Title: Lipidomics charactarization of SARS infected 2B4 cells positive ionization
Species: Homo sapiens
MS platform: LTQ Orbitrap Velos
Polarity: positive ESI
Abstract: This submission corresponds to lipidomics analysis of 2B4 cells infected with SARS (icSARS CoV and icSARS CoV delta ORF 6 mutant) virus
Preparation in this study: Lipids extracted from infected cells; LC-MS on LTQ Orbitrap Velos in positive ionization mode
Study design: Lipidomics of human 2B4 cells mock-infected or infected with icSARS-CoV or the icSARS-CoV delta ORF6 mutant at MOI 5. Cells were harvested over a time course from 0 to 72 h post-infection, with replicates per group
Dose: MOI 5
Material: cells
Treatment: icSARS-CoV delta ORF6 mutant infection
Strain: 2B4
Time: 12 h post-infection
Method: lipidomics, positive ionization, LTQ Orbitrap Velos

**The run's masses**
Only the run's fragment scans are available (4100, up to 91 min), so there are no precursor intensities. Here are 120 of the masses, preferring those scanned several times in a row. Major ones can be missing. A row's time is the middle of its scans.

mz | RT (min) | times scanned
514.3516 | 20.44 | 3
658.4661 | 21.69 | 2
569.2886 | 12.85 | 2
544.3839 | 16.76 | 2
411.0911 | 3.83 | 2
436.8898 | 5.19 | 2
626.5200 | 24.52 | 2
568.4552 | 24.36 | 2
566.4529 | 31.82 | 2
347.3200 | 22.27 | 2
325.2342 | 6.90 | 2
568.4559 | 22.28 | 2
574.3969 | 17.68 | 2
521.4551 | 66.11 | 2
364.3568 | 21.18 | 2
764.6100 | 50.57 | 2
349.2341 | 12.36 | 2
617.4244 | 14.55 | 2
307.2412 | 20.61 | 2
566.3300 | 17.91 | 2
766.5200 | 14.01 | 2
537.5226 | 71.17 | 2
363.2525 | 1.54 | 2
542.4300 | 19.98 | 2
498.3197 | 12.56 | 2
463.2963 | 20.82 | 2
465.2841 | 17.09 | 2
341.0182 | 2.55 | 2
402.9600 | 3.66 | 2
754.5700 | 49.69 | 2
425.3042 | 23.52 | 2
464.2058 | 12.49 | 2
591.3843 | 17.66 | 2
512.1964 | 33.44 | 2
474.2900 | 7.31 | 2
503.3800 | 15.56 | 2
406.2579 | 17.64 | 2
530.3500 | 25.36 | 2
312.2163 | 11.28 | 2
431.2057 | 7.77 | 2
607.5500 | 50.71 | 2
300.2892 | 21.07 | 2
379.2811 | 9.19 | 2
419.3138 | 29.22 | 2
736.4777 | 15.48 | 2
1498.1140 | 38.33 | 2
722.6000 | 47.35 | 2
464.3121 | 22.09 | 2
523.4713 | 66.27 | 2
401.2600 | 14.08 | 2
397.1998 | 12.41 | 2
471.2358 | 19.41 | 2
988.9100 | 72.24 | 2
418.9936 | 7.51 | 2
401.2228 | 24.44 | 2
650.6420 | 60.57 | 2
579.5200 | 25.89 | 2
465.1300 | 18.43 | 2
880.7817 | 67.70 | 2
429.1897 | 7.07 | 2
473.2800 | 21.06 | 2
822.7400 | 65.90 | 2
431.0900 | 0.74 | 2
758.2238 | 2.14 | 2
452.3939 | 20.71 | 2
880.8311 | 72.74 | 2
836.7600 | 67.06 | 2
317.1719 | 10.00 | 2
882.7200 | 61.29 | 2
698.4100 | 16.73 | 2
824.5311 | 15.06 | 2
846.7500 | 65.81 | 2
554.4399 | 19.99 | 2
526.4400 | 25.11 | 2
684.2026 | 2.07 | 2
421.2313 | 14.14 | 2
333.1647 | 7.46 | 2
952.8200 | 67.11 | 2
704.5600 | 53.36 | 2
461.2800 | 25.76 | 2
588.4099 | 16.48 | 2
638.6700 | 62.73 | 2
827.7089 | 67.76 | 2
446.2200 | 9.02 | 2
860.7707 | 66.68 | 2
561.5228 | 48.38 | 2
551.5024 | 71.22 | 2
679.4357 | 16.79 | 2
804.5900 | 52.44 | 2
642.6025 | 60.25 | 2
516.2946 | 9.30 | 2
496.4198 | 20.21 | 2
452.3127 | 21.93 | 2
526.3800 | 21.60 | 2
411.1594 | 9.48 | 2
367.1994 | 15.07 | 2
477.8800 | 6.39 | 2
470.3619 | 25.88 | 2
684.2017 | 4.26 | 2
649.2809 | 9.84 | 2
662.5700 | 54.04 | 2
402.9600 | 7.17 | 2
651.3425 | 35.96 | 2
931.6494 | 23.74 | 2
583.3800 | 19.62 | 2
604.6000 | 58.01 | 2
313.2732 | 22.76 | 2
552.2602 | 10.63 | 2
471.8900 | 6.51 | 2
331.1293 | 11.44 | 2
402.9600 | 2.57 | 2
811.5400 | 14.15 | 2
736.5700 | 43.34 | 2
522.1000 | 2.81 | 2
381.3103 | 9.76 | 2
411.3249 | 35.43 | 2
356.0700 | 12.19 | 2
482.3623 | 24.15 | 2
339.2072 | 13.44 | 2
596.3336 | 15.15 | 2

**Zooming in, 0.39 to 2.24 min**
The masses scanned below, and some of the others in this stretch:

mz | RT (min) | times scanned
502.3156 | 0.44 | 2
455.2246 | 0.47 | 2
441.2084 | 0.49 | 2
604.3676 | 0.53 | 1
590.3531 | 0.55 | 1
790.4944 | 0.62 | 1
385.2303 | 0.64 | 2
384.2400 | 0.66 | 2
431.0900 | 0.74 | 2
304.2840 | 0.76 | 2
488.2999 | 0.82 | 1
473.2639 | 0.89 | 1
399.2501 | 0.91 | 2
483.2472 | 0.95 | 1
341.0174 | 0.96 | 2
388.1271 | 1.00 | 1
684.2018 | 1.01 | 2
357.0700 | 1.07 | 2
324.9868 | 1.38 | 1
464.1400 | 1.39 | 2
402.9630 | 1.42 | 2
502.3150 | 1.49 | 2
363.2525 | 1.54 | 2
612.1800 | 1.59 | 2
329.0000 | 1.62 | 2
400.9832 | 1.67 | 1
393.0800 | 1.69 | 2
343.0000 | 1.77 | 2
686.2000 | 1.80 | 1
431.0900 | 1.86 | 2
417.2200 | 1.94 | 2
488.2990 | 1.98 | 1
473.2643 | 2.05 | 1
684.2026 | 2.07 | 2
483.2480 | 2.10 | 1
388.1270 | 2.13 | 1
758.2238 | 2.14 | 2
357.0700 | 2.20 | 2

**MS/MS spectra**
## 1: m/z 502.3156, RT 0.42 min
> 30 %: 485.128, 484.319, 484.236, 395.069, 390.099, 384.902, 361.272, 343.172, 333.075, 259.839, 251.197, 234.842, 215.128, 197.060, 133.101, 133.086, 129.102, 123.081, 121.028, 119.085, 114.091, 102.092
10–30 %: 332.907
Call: Tentative composition C29H44NO6+. This scan alone may not settle the call.

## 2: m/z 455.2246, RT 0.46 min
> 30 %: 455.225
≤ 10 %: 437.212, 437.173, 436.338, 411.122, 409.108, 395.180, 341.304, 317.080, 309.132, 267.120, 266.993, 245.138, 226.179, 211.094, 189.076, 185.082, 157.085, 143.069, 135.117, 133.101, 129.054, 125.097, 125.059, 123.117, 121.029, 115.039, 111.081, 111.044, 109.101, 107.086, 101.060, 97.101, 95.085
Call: Tentative composition C21H36NaO9+. Estimated probability 0.57.
Peak assignments:
  95.085 C7H11+
  97.101 C7H13+
  101.060 C5H9O2+
  107.086 C8H11+
  109.101 C8H13+
  111.044 C6H7O2+
  111.081 C7H11O+
  115.039 C5H7O3+
  121.029 C7H5O2+
  123.117 C9H15+
  125.059 C7H9O2+
  125.097 C8H13O+
  129.054 C6H9O3+
  133.101 C10H13+
  135.117 C10H15+
  157.085 C8H13O3+
  185.082 C9H13O4+
  189.076 C8H13O5+
  211.094 C9H16NaO4+
  245.138 C12H21O5+
  267.120 C12H20NaO5+
  309.132 C14H22NaO6+
  437.212 C21H34NaO8+
  455.225 C21H36NaO9+ (precursor)

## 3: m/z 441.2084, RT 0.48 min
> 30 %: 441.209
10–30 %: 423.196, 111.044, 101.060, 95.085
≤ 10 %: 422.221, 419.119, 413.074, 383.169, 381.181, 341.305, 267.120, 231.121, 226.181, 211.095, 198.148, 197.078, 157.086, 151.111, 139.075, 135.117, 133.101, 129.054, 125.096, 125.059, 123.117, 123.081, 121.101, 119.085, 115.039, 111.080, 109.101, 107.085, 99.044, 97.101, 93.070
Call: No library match. No confident formula. Fragments with one fitting formula: 157.086 C8H13O3+, 135.117 C10H15+, 133.101 C10H13+, 123.117 C9H15+, 123.081 C8H11O+, 121.101 C9H13+, 119.085 C9H11+, 115.039 C5H7O3+, 111.080 C7H11O+, 111.044 C6H7O2+, 109.101 C8H13+, 107.085 C8H11+, 101.060 C5H9O2+, 97.101 C7H13+, 95.085 C7H11+, 93.070 C7H9+.

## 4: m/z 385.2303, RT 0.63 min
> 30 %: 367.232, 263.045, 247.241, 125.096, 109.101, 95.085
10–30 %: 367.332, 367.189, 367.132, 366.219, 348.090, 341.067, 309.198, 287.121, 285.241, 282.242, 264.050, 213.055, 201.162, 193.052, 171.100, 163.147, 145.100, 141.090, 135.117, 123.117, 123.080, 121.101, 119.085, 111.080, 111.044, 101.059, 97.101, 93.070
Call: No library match. No confident formula. Fragments with one fitting formula: 163.147 C12H19+, 145.100 C11H13+, 135.117 C10H15+, 125.096 C8H13O+, 123.117 C9H15+, 121.101 C9H13+, 119.085 C9H11+, 111.080 C7H11O+, 111.044 C6H7O2+, 109.101 C8H13+, 97.101 C7H13+, 95.085 C7H11+, 93.070 C7H9+.

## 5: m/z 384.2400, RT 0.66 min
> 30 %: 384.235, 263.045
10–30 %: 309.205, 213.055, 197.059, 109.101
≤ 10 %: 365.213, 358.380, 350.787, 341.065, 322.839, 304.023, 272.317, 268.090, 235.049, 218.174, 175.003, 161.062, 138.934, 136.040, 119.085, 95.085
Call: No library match. No confident formula. Fragments with one fitting formula: 119.085 C9H11+, 109.101 C8H13+, 95.085 C7H11+.

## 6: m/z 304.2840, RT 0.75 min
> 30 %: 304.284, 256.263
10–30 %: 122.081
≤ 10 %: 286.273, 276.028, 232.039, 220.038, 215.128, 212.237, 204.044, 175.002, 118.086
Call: Tentatively N,N-bis(2-hydroxyethyl)tridecan-1-amine oxide, CCCCCCCCCCCCC[N+]([O-])(CCO)CCO or a related isomer (C17H37NO3, [M+H]+). Estimated probability 0.52.
Peak assignments:
  118.086 C5H12NO2+
  122.081 C4H12NO3+
  256.263 C16H34NO+
  286.273 C17H36NO2+
  304.284 C17H38NO3+ (precursor)
Ranked candidates for C17H37NO3 [M+H]+:
  N,N-bis(2-hydroxyethyl)tridecan-1-amine oxide, CCCCCCCCCCCCC[N+]([O-])(CCO)CCO: 0.39
  something else: 0.61

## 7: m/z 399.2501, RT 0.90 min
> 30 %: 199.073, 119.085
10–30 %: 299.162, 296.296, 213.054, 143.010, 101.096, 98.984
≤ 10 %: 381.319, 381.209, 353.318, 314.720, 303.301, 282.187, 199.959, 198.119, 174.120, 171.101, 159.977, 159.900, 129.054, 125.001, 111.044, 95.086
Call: [M+H]+ of C18H39O7P; best candidate, uncertain: Tri(butoxyethyl)phosphate, CCCCOCCOP(=O)(OCCOCCCC)OCCOCCCC. Estimated probability 0.62.
Peak assignments:
  95.086 C7H11+
  98.984 H4O4P+
  101.096 C6H13O+
  119.085 C9H11+
  143.010 C2H8O5P+
  199.073 C6H16O5P+
  299.162 C12H28O6P+
Ranked candidates for C18H39O7P [M+H]+:
  Tri(butoxyethyl)phosphate, CCCCOCCOP(=O)(OCCOCCCC)OCCOCCCC: 0.62
  tris[1-(2-methylpropoxy)ethyl] phosphate, CC(C)COC(C)OP(=O)(OC(C)OCC(C)C)OC(C)OCC(C)C: 0.05
  tris[2-(2-methylpropoxy)ethyl] phosphate, CC(C)COCCOP(=O)(OCCOCC(C)C)OCCOCC(C)C: 0.03
  something else: 0.30

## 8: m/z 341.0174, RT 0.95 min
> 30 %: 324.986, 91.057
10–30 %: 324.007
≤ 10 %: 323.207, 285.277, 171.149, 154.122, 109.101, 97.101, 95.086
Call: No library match. Candidate ion formulas, none certain: C14H14ClN2O2S2+ 0.38. Fragments with one fitting formula: 95.086 C7H11+.

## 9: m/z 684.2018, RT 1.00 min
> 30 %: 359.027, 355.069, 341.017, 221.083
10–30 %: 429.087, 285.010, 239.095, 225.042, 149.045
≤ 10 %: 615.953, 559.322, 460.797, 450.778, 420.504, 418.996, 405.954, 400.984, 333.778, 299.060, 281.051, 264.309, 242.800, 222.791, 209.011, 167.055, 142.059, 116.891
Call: Likely siloxane background ion. Estimated probability 0.95.

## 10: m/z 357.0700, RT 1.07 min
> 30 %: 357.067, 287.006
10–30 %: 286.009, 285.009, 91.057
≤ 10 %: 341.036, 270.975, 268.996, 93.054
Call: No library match. Candidate ion formulas, none certain: C18H14FN2O3S+ 0.12.

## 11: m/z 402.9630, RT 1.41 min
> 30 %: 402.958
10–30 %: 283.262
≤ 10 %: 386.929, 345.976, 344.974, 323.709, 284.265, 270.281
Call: Likely inorganic or metal-containing ion. This scan alone may not settle the call. Estimated probability 0.78.

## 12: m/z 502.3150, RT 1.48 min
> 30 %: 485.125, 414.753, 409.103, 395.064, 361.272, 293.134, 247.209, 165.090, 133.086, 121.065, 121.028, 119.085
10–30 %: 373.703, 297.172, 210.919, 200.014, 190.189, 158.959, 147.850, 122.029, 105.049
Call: Tentative composition C29H44NO6+.

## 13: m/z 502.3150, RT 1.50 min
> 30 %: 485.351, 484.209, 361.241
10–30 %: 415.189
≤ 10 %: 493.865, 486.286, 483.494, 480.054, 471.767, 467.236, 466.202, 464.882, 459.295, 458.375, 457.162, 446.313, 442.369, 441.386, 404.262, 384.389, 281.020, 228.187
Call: Tentative composition C29H44NO6+. This scan alone may not settle the call. Much of the strong signal is not assigned to this ion.

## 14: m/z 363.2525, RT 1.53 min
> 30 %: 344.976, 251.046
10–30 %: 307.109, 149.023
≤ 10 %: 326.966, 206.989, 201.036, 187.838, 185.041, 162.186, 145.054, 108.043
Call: Tentative composition C22H35O4+. Much of the strong signal is not assigned to this ion.

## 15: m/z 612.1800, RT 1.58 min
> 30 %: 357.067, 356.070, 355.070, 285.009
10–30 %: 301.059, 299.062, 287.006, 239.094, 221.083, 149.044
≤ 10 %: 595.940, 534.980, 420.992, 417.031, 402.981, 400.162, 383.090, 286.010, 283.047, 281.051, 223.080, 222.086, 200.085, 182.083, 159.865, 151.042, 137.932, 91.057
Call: Likely siloxane background ion. This scan alone may not settle the call. Estimated probability 0.85.

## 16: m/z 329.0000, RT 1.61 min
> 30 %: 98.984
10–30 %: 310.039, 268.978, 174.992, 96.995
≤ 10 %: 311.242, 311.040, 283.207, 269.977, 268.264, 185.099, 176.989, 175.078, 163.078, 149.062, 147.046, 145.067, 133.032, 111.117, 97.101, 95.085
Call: Tentative composition C10H14KN2O4S2+. Estimated probability 0.50.
Peak assignments:
  96.995 CH5O3S+
  97.101 C7H13+
  98.984 C2H4KO2+
  149.062 C6H13O2S+
  176.989 C6H6KN2S+
Ranked candidates for C10H14N2O4S2 [M+K]+:
  sultiame, NS(=O)(=O)c1ccc(N2CCCCS2(=O)=O)cc1: 0.43
  something else: 0.57

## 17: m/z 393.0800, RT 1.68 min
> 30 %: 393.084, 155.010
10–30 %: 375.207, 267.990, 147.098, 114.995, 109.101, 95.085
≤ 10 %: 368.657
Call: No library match. No confident formula. Fragments with one fitting formula: 109.101 C8H13+, 95.085 C7H11+.

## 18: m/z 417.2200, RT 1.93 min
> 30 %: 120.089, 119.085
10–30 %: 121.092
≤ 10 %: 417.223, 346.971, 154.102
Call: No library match. Candidate ion formulas, none certain: C23H33N2O3S+ 0.22. Fragments with one fitting formula: 119.085 C9H11+.

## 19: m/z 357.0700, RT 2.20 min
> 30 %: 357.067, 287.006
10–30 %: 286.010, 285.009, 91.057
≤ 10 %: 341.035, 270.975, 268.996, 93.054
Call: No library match. Candidate ion formulas, none certain: C18H14FN2O3S+ 0.20.

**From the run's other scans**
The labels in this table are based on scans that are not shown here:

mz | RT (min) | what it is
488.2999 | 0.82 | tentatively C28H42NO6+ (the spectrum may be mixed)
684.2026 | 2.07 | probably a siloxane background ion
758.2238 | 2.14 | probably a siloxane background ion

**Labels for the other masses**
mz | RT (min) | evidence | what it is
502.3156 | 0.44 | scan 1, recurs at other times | tentatively C29H44NO6+ (perhaps background, or a peak's tail)
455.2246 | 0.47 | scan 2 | tentatively C21H36NaO9+
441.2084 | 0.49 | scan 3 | not assigned
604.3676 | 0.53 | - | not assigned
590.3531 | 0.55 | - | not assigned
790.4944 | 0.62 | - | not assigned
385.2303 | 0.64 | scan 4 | not assigned
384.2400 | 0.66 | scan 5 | not assigned
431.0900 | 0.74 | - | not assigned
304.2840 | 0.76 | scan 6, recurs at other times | tentatively N,N-bis(2-hydroxyethyl)tridecan-1-amine oxide or an isomer, C17H37NO3 [M+H]+, usually a lab contaminant (perhaps background, or a peak's tail)
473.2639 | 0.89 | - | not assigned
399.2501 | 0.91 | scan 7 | tentatively Tri(butoxyethyl)phosphate, C18H39O7P [M+H]+, usually a lab contaminant
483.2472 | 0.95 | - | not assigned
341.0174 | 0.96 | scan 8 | not assigned
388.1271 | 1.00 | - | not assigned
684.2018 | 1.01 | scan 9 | probably a siloxane background ion
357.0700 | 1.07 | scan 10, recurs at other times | not assigned (perhaps background, or a peak's tail)
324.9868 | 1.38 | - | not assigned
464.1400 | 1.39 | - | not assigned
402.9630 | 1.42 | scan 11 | probably an inorganic or metal-containing ion
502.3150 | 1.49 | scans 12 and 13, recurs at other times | tentatively C29H44NO6+ (perhaps background, or a peak's tail)
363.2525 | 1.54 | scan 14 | tentatively C22H35O4+ (the spectrum may be mixed)
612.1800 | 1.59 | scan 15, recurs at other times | probably a siloxane background ion (perhaps background, or a peak's tail)
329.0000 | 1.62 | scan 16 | tentatively C10H14KN2O4S2+
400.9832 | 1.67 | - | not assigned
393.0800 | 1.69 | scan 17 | not assigned
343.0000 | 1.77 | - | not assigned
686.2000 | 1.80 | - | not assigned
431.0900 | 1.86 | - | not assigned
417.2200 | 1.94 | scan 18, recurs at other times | not assigned (perhaps background, or a peak's tail)
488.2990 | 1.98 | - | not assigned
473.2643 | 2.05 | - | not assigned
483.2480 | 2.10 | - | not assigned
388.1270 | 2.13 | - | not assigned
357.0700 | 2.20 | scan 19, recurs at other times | not assigned (perhaps background, or a peak's tail)